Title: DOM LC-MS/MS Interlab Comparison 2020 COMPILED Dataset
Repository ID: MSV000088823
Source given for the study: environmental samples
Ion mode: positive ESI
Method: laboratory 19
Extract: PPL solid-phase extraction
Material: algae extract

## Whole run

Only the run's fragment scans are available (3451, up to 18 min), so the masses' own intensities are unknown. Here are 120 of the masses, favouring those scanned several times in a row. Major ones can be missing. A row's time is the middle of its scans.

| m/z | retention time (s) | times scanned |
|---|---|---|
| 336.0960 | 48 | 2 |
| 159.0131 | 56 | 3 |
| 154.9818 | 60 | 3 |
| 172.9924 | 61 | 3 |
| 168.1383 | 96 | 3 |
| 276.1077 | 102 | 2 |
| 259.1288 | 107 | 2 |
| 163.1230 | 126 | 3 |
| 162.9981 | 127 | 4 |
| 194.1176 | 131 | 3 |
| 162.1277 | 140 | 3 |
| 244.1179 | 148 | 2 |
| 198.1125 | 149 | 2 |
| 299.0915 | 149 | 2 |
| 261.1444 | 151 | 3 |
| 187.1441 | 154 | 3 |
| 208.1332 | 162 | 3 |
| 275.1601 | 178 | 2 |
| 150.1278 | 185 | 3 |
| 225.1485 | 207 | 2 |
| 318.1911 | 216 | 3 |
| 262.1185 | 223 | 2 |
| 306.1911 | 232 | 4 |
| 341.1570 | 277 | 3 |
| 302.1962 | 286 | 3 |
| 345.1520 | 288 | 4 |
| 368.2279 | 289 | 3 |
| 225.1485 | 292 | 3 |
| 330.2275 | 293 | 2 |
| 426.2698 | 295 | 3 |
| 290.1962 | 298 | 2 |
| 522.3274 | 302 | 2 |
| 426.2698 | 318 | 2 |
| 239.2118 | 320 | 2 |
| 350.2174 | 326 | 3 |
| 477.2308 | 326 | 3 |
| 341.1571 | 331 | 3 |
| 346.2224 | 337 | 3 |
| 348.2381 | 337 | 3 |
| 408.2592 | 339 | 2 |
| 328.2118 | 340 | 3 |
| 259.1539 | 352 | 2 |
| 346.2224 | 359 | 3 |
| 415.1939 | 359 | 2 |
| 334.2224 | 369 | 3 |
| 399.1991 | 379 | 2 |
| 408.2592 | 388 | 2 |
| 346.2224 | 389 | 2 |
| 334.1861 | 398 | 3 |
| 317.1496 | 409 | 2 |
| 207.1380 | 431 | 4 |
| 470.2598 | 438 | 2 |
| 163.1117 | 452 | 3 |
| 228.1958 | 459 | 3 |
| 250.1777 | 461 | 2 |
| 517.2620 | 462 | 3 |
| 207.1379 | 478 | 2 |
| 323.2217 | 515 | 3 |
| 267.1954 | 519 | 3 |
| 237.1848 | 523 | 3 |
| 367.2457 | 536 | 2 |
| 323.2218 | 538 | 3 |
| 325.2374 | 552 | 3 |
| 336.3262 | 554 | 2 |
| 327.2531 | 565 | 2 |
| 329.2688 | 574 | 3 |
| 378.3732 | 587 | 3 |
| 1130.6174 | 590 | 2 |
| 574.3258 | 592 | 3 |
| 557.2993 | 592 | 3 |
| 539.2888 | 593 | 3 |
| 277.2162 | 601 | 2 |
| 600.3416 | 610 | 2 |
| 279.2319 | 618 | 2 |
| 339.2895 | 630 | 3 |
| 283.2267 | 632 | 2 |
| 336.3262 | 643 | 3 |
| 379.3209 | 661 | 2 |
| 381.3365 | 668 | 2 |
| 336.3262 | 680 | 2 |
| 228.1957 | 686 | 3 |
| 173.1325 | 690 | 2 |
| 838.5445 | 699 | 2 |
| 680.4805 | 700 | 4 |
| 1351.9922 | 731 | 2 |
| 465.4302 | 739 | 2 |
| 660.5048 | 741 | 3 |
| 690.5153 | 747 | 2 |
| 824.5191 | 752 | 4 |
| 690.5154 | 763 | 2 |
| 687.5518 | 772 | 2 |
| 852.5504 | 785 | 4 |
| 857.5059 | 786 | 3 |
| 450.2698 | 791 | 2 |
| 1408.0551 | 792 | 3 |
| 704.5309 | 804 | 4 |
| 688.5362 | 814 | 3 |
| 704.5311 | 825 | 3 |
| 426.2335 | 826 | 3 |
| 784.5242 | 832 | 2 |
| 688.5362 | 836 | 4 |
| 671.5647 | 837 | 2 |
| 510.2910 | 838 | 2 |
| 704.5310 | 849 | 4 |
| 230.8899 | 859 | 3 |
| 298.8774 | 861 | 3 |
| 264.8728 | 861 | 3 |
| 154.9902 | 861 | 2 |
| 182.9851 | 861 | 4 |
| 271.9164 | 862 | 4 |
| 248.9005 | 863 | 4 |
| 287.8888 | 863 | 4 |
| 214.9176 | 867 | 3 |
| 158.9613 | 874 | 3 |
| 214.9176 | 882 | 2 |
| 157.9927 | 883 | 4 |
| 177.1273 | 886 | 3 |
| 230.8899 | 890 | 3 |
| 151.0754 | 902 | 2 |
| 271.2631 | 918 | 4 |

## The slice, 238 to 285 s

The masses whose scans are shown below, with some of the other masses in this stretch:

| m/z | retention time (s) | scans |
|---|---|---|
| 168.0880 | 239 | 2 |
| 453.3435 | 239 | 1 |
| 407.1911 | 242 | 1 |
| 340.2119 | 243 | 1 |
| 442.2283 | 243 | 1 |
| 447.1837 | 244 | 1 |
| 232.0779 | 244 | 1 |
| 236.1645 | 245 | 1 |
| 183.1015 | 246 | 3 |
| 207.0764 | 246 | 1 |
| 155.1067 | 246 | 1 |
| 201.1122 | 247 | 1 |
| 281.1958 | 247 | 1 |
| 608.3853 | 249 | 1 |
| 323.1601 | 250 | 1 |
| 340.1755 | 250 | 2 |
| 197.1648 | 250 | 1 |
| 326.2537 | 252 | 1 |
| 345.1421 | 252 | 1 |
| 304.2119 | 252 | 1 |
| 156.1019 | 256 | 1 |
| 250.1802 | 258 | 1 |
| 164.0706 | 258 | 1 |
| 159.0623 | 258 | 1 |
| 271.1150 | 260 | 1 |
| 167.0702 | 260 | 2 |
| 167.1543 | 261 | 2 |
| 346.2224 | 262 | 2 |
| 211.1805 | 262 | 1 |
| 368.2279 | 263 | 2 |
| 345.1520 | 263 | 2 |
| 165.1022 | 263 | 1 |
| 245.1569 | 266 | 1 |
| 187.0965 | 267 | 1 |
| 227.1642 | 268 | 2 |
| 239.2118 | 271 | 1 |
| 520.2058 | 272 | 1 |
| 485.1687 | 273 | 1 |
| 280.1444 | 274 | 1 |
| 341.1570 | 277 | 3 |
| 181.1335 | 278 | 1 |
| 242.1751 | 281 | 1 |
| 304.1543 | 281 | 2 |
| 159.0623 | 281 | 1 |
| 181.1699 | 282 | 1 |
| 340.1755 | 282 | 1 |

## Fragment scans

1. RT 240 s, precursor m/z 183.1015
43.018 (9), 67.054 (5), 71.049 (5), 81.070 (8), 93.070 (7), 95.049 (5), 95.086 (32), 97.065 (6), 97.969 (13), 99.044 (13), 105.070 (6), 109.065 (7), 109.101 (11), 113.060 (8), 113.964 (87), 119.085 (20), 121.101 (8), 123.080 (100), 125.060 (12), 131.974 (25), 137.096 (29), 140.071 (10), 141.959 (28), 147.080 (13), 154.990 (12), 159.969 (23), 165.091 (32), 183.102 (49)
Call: C10H15O3+; most likely C10H14O3 as [M+H]+. No structure assigned. Estimated probability 0.78.
Fragment ions: 43.018: C2H3O+ | 67.054: C5H7+ | 71.049: C4H7O+ | 81.070: C6H9+ | 93.070: C7H9+ (C3H6O3 lost) | 95.049: C6H7O+ (C4H8O2 lost) | 95.086: C7H11+ (C3H4O3 lost) | 97.065: C6H9O+ (C4H6O2 lost) | 99.044: C5H7O2+ (C5H8O lost) | 105.070: C8H9+ (C2H6O3 lost) | 109.065: C7H9O+ (C3H6O2 lost) | 109.101: C8H13+ (C2H2O3 lost) | 113.060: C6H9O2+ (C4H6O lost) | 119.085: C9H11+ (CH2O2 + H2O lost) | 125.060: C7H9O2+ (C3H6O lost) | 147.080: C10H11O+ (2 H2O lost) | 165.091: C10H13O2+ (H2O lost) | 183.102: precursor

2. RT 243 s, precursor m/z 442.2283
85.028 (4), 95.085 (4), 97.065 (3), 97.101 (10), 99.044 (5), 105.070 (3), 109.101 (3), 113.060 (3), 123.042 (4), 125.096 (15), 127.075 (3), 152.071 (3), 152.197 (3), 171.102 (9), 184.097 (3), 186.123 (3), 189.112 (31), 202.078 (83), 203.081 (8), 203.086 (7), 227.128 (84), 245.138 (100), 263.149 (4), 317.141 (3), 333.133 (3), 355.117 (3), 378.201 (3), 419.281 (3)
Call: Tentatively the lipid MGMG 9:1;O2 (C18H32O11, [M+NH4]+). Estimated probability 0.74.
Fragment ions: 85.028: C4H5O2+ | 97.101: C7H13+ | 99.044: C5H7O2+ | 171.102: C9H15O3+ | 189.112: C9H17O4+ | 203.086: C16H11+ | 227.128: C12H19O4+ | 245.138: C12H21O5+

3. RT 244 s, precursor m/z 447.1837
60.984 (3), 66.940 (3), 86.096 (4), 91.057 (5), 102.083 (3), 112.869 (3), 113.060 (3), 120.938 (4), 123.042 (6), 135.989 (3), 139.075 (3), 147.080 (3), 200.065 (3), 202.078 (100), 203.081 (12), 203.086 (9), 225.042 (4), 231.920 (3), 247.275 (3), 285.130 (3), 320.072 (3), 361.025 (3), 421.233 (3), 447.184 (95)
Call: Appears at about the same time as scan 2, and the two masses fit one molecule, C18H32O11, as [M+NH4]+ there and [M+Na]+ here. Tentatively the lipid MGMG 9:1;O2 (C18H32O11, [M+Na]+). Another ion of the same compound would help confirm this. Estimated probability 0.73.
Fragment ions: 123.042: C5H8NaO2+ | 203.086: C16H11+ | 447.184: precursor

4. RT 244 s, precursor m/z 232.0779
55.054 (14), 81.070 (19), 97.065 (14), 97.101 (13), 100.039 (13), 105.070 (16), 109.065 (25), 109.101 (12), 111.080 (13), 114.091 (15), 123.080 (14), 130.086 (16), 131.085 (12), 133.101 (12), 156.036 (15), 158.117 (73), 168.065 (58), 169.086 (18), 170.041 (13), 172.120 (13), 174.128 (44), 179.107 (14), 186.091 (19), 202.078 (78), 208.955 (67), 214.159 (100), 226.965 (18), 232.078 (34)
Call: Low-mass fragments fit 133.101 C10H13+, 131.085 C10H11+, 130.086 C6H12NO2+, 105.070 C8H9+, 81.070 C6H9+, 55.054 C4H7+.

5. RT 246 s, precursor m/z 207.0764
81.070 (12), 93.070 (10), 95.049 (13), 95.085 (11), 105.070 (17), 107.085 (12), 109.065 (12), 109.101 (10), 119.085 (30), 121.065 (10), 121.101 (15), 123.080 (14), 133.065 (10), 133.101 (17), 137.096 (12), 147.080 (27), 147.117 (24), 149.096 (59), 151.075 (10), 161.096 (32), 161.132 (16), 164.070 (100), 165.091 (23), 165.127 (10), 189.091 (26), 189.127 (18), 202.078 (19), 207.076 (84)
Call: Tentative composition C10H11N2O3+. Possibly formed in the source.

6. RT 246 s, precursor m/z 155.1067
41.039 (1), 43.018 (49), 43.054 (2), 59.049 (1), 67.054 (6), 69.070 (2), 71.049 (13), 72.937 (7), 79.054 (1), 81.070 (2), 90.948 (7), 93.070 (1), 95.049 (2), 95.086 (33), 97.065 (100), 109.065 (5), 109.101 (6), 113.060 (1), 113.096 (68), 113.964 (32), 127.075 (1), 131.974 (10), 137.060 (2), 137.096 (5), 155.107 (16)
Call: C9H15O2+; most likely C9H14O2 as [M+H]+. No structure assigned. Estimated probability 0.84.
Fragment ions: 43.018: C2H3O+ | 67.054: C5H7+ (C4H8O2 lost) | 71.049: C4H7O+ (C5H8O lost) | 95.086: C7H11+ (C2H4O2 lost) | 97.065: C6H9O+ (C3H6O lost) | 109.065: C7H9O+ (C2H6O lost) | 109.101: C8H13+ (CH2O2 lost) | 113.096: C7H13O+ (C2H2O lost) | 155.107: precursor
Candidates for C9H14O2 [M+H]+, with the chance of each: non-5-ene-2,4-dione, CCCC=CC(=O)CC(C)=O 0.12 | 4-methyloct-3-ene-2,7-dione, CC(=O)C=C(C)CCC(C)=O 0.10 | 3-ethylideneheptane-2,6-dione, CC=C(CCC(C)=O)C(C)=O 0.05 | non-3-ene-2,7-dione, CCC(=O)CCC=CC(C)=O 0.03 | not listed 0.70

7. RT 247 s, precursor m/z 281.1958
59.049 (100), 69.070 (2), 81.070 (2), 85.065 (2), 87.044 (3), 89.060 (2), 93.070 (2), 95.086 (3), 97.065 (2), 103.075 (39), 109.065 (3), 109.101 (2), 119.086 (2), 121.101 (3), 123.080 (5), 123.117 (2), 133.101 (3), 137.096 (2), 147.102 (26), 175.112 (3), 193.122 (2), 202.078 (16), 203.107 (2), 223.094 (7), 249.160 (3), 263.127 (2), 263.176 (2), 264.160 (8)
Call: C13H29O6+; most likely C13H28O6 as [M+H]+. No structure assigned. Estimated probability 0.95. Likely class: Organooxygen compounds.
Fragment ions: 59.049: C3H7O+ | 103.075: C5H11O2+ | 147.102: C7H15O3+
Candidates for C13H28O6 [M+H]+, with the chance of each: COCCOCCOCCOCC(C)OCCOC (in silico) 0.06 | COCCOCCOCCOCC(C)OCC(C)O (in silico) 0.06 | not listed 0.88

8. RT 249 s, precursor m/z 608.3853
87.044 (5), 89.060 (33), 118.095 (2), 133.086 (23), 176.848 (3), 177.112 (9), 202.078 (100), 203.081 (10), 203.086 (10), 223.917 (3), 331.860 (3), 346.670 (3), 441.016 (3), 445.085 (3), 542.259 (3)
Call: Tentatively HO-PEG13-OH, OCCOCCOCCOCCOCCOCCOCCOCCOCCOCCOCCOCCOCCO or a related isomer (C26H54O14, [M+NH4]+). Estimated probability 0.64. Likely class: Organooxygen compounds.
Fragment ions: 87.044: C4H7O2+ | 89.060: C4H9O2+ | 133.086: C6H13O3+ | 177.112: C8H17O4+ | 203.086: C16H11+
Candidates for C26H54O14 [M+NH4]+, with the chance of each: HO-PEG13-OH, OCCOCCOCCOCCOCCOCCOCCOCCOCCOCCOCCOCCOCCO 0.39 | not listed 0.61

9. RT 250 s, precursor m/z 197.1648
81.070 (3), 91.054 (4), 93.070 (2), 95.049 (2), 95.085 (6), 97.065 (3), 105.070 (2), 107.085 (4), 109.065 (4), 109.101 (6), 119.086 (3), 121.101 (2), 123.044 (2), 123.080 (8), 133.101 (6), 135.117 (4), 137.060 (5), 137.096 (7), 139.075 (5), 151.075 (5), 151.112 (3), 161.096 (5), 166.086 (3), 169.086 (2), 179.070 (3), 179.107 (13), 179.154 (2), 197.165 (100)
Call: Tentative composition C11H21N2O+. Estimated probability 0.65.
Fragment ions: 81.070: C6H9+ | 91.054: C7H7+ | 93.070: C7H9+ | 95.049: C6H7O+ | 95.085: C7H11+ | 97.065: C6H9O+ | 105.070: C8H9+ | 107.085: C8H11+ (C3H10N2O lost) | 109.065: C7H9O+ (C4H12N2 lost) | 109.101: C8H13+ (C3H8N2O lost) | 119.086: C9H11+ | 133.101: C10H13+ | 135.117: C10H15+ (CH6N2O lost) | 151.112: C10H15O+ (CH6N2 lost) | 179.154: C11H19N2+ (H2O lost) | 197.165: precursor

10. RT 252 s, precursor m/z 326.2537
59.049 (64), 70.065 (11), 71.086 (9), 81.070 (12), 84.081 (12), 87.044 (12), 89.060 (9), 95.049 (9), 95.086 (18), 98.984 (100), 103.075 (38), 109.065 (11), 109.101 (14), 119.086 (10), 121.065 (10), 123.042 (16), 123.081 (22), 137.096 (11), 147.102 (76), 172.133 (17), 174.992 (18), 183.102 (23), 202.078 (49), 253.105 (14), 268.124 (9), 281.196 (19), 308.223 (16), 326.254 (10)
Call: Tentative composition C15H36NO6+. The call may need more than this one scan. Estimated probability 0.72.
Fragment ions: 59.049: C3H7O+ | 71.086: C5H11+ | 81.070: C6H9+ | 87.044: C4H7O2+ | 89.060: C4H9O2+ | 95.049: C6H7O+ | 95.086: C7H11+ | 103.075: C5H11O2+ | 109.065: C7H9O+ | 109.101: C8H13+ | 119.086: C9H11+ | 121.065: C8H9O+ | 147.102: C7H15O3+ | 172.133: C9H18NO2+ | 281.196: C13H29O6+ (C2H7N lost) | 326.254: precursor
Candidates for C15H32O6 [M+NH4]+, with the chance of each: PPG (5), CC(O)COC(C)COC(C)COC(C)COC(C)CO 0.25 | OCCCOCCCOCCCOCCCOCCCO 0.14 | not listed 0.61

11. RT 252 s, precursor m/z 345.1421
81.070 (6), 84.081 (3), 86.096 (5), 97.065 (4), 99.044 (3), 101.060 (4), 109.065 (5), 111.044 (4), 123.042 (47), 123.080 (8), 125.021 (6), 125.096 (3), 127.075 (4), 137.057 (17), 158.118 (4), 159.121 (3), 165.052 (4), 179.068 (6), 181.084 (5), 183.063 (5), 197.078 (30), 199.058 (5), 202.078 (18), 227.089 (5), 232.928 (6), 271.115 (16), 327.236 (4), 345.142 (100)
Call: Tentative composition C16H22N2NaO5+. Another ion of the same compound would help confirm this. Estimated probability 0.79.
Fragment ions: 81.070: C6H9+ | 84.081: C5H10N+ | 86.096: C5H12N+ | 97.065: C6H9O+ | 99.044: C5H7O2+ | 101.060: C5H9O2+ | 109.065: C7H9O+ | 111.044: C6H7O2+ | 123.042: C5H8NaO2+ | 125.021: C4H6NaO3+ | 127.075: C7H11O2+ | 137.057: C6H10NaO2+ | 158.118: C8H16NO2+ | 165.052: C7H10NaO3+ | 179.068: C8H12NaO3+ | 181.084: C8H14NaO3+ | 183.063: C7H12NaO4+ | 197.078: C8H14NaO4+ | 199.058: C7H12NaO5+ | 227.089: C9H16NaO5+ | 345.142: precursor

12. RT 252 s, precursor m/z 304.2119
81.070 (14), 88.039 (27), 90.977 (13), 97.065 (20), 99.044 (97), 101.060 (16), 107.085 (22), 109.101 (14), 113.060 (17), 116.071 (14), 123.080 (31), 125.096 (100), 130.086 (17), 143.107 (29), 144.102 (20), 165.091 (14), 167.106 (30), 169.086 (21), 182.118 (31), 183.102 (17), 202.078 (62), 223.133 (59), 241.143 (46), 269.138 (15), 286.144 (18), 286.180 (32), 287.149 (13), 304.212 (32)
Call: Tentative composition C15H30NO5+. The call may need more than this one scan. Estimated probability 0.72.
Fragment ions: 81.070: C6H9+ | 97.065: C6H9O+ | 99.044: C5H7O2+ | 101.060: C5H9O2+ | 107.085: C8H11+ | 109.101: C8H13+ | 113.060: C6H9O2+ | 143.107: C8H15O2+ | 165.091: C10H13O2+ | 167.106: C10H15O2+ | 223.133: C13H19O3+ | 241.143: C13H21O4+ | 304.212: precursor

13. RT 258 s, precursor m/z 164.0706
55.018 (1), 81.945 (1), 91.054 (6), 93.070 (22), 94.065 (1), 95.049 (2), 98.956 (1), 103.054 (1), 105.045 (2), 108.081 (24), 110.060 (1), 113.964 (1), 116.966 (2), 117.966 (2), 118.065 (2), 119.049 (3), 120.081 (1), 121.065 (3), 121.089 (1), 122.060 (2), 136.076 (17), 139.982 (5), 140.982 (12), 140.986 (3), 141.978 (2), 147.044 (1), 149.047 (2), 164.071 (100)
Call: Ion formula C9H10NO2+; adduct and structure open. Estimated probability 1.00.
Fragment ions: 55.018: C3H3O+ | 91.054: C7H7+ (C2H3NO2 lost) | 93.070: C7H9+ (C2HNO2 lost) | 95.049: C6H7O+ (C3H3NO lost) | 108.081: C7H10N+ (C2O2 lost) | 110.060: C6H8NO+ (C3H2O lost) | 118.065: C8H8N+ (CH2O2 lost) | 119.049: C8H7O+ (CH3NO lost) | 120.081: C8H10N+ (CO2 lost) | 121.065: C8H9O+ (HNCO lost) | 122.060: C7H8NO+ (C2H2O lost) | 136.076: C8H10NO+ (CO lost) | 147.044: C9H7O2+ (NH3 lost) | 164.071: precursor

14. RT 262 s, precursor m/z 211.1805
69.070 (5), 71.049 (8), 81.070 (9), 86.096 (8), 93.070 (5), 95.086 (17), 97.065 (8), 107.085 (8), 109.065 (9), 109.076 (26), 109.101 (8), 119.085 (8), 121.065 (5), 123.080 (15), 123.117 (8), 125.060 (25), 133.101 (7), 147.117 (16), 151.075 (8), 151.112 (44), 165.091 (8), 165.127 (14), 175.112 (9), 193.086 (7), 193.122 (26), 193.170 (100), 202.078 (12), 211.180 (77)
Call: Ion formula C12H23N2O+; adduct and structure open. Estimated probability 0.97.
Fragment ions: 69.070: C5H9+ | 71.049: C4H7O+ | 81.070: C6H9+ | 86.096: C5H12N+ | 93.070: C7H9+ | 95.086: C7H11+ | 97.065: C6H9O+ | 107.085: C8H11+ | 109.065: C7H9O+ | 109.076: C6H9N2+ | 109.101: C8H13+ | 119.085: C9H11+ | 133.101: C10H13+ | 147.117: C11H15+ | 151.112: C10H15O+ (C2H8N2 lost) | 165.127: C11H17O+ (CH6N2 lost) | 193.170: C12H21N2+ (H2O lost) | 211.180: precursor

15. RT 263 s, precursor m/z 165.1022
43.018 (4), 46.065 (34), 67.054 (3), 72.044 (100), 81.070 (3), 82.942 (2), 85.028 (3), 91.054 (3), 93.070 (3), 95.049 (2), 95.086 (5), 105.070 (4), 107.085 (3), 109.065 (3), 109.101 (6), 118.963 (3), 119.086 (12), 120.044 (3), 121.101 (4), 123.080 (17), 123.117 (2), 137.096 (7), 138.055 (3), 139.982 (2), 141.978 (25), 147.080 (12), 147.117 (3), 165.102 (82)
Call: C9H13N2O+; most likely C9H12N2O as [M+H]+. No structure assigned. Estimated probability 0.94.
Fragment ions: 43.018: C2H3O+ | 46.065: C2H8N+ | 72.044: C3H6NO+ (C6H7N lost) | 95.086: C7H11+ (C2H2N2O lost) | 105.070: C8H9+ (CH4N2O lost) | 109.101: C8H13+ (CN2O lost) | 165.102: precursor
Candidates for C9H12N2O [M+H]+, with the chance of each: Fenuron, CN(C)C(=O)Nc1ccccc1 0.25 | not listed 0.75

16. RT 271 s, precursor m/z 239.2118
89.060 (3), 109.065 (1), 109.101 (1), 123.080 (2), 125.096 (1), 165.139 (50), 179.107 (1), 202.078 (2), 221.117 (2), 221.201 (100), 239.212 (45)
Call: C14H27N2O+; most likely C14H26N2O as [M+H]+. No structure assigned. Estimated probability 0.86.
Fragment ions: 165.139: C10H17N2+ (C4H10O lost) | 221.201: C14H25N2+ (H2O lost) | 239.212: precursor

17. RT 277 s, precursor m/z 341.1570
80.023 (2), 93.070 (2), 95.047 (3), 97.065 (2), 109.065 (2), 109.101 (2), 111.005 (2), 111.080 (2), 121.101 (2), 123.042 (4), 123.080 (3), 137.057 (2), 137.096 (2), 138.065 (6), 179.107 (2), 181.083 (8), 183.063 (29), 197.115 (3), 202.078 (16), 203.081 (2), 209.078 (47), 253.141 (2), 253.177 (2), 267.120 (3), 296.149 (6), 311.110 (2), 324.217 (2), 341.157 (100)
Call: C15H26NaO7+; most likely C15H26O7 as [M+Na]+. No structure assigned. Estimated probability 0.79.
Fragment ions: 95.047: C4H8NaO+ | 97.065: C6H9O+ | 109.065: C7H9O+ | 123.042: C5H8NaO2+ | 181.083: C8H14NaO3+ | 183.063: C7H12NaO4+ | 197.115: C9H18NaO3+ | 209.078: C9H14NaO4+ | 253.141: C12H22NaO4+ (C3H4O3 lost) | 267.120: C12H20NaO5+ (C3H6O2 lost) | 341.157: precursor

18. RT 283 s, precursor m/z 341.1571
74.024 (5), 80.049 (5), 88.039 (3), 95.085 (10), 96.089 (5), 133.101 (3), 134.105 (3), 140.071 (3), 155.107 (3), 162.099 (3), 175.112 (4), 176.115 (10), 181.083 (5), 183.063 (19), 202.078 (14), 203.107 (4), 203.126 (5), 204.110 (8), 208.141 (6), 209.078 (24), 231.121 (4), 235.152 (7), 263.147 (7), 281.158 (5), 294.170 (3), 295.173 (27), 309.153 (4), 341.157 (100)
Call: Tentative composition C15H26NaO7+. This scan alone may not settle the call.

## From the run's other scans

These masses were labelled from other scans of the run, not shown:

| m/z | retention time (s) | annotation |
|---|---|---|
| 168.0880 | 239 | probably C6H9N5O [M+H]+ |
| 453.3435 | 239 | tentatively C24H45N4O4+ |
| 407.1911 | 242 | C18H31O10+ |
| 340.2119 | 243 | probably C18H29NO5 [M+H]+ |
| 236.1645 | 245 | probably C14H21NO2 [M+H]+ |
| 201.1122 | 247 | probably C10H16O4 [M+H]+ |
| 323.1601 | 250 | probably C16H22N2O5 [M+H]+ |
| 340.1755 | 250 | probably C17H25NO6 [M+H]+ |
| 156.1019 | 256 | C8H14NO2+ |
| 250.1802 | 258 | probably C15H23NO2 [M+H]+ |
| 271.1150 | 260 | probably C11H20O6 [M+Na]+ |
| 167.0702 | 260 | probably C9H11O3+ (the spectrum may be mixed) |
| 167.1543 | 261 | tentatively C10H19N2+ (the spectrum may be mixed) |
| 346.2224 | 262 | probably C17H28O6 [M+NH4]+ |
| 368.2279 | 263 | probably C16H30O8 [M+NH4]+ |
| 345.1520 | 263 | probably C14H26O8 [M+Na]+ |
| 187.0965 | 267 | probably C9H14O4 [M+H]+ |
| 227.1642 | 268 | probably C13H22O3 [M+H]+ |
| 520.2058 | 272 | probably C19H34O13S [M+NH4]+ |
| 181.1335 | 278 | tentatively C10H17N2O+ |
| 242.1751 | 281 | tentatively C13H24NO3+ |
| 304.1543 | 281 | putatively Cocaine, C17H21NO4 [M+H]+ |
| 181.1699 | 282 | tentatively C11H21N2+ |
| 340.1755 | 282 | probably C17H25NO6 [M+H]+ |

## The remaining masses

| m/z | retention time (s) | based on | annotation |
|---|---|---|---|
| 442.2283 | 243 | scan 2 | tentatively MGMG 9:1;O2, C18H32O11 [M+NH4]+ |
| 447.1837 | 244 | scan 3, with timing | probably [M+Na]+ of the molecule that gives 442.2283 (tentatively MGMG 9:1;O2) |
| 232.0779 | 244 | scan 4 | unknown |
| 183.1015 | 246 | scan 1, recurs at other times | probably C10H14O3 [M+H]+ (perhaps background, or a peak's tail) |
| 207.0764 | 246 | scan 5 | tentatively C10H11N2O3+ |
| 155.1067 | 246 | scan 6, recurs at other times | probably C9H14O2 [M+H]+ (perhaps background, or a peak's tail) |
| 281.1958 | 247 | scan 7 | probably C13H28O6 [M+H]+ |
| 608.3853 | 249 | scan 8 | tentatively HO-PEG13-OH or an isomer, C26H54O14 [M+NH4]+, usually a lab contaminant |
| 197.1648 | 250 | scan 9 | tentatively C11H21N2O+ |
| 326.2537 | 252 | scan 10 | tentatively C15H36NO6+ |
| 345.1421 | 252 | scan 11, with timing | probably [M+Na]+ of the molecule that gives 323.1601 (C16H22N2O5) |
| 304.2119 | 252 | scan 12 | tentatively C15H30NO5+ |
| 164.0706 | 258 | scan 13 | C9H10NO2+ |
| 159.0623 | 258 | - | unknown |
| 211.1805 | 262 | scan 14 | C12H23N2O+ |
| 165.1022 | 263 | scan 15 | probably C9H12N2O [M+H]+ |
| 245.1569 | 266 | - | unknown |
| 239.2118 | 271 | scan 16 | probably C14H26N2O [M+H]+ |
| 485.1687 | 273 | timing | probably [M+H-H2O]+ of the molecule that gives 520.2058 (C19H34O13S) |
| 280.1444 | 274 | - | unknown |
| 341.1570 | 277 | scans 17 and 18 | probably C15H26O7 [M+Na]+ |
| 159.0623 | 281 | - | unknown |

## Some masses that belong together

- At 243 s, 2 masses probably come from one molecule, tentatively MGMG 9:1;O2 (C18H32O11): 442.2283 [M+NH4]+ and 447.1837 [M+Na]+.
- At 250 s, 2 masses probably come from one molecule, C16H22N2O5: 323.1601 [M+H]+ and 345.1421 [M+Na]+.
- At 272 s, 2 masses probably come from one molecule, C19H34O13S: 520.2058 [M+NH4]+ and 485.1687 [M+H-H2O]+.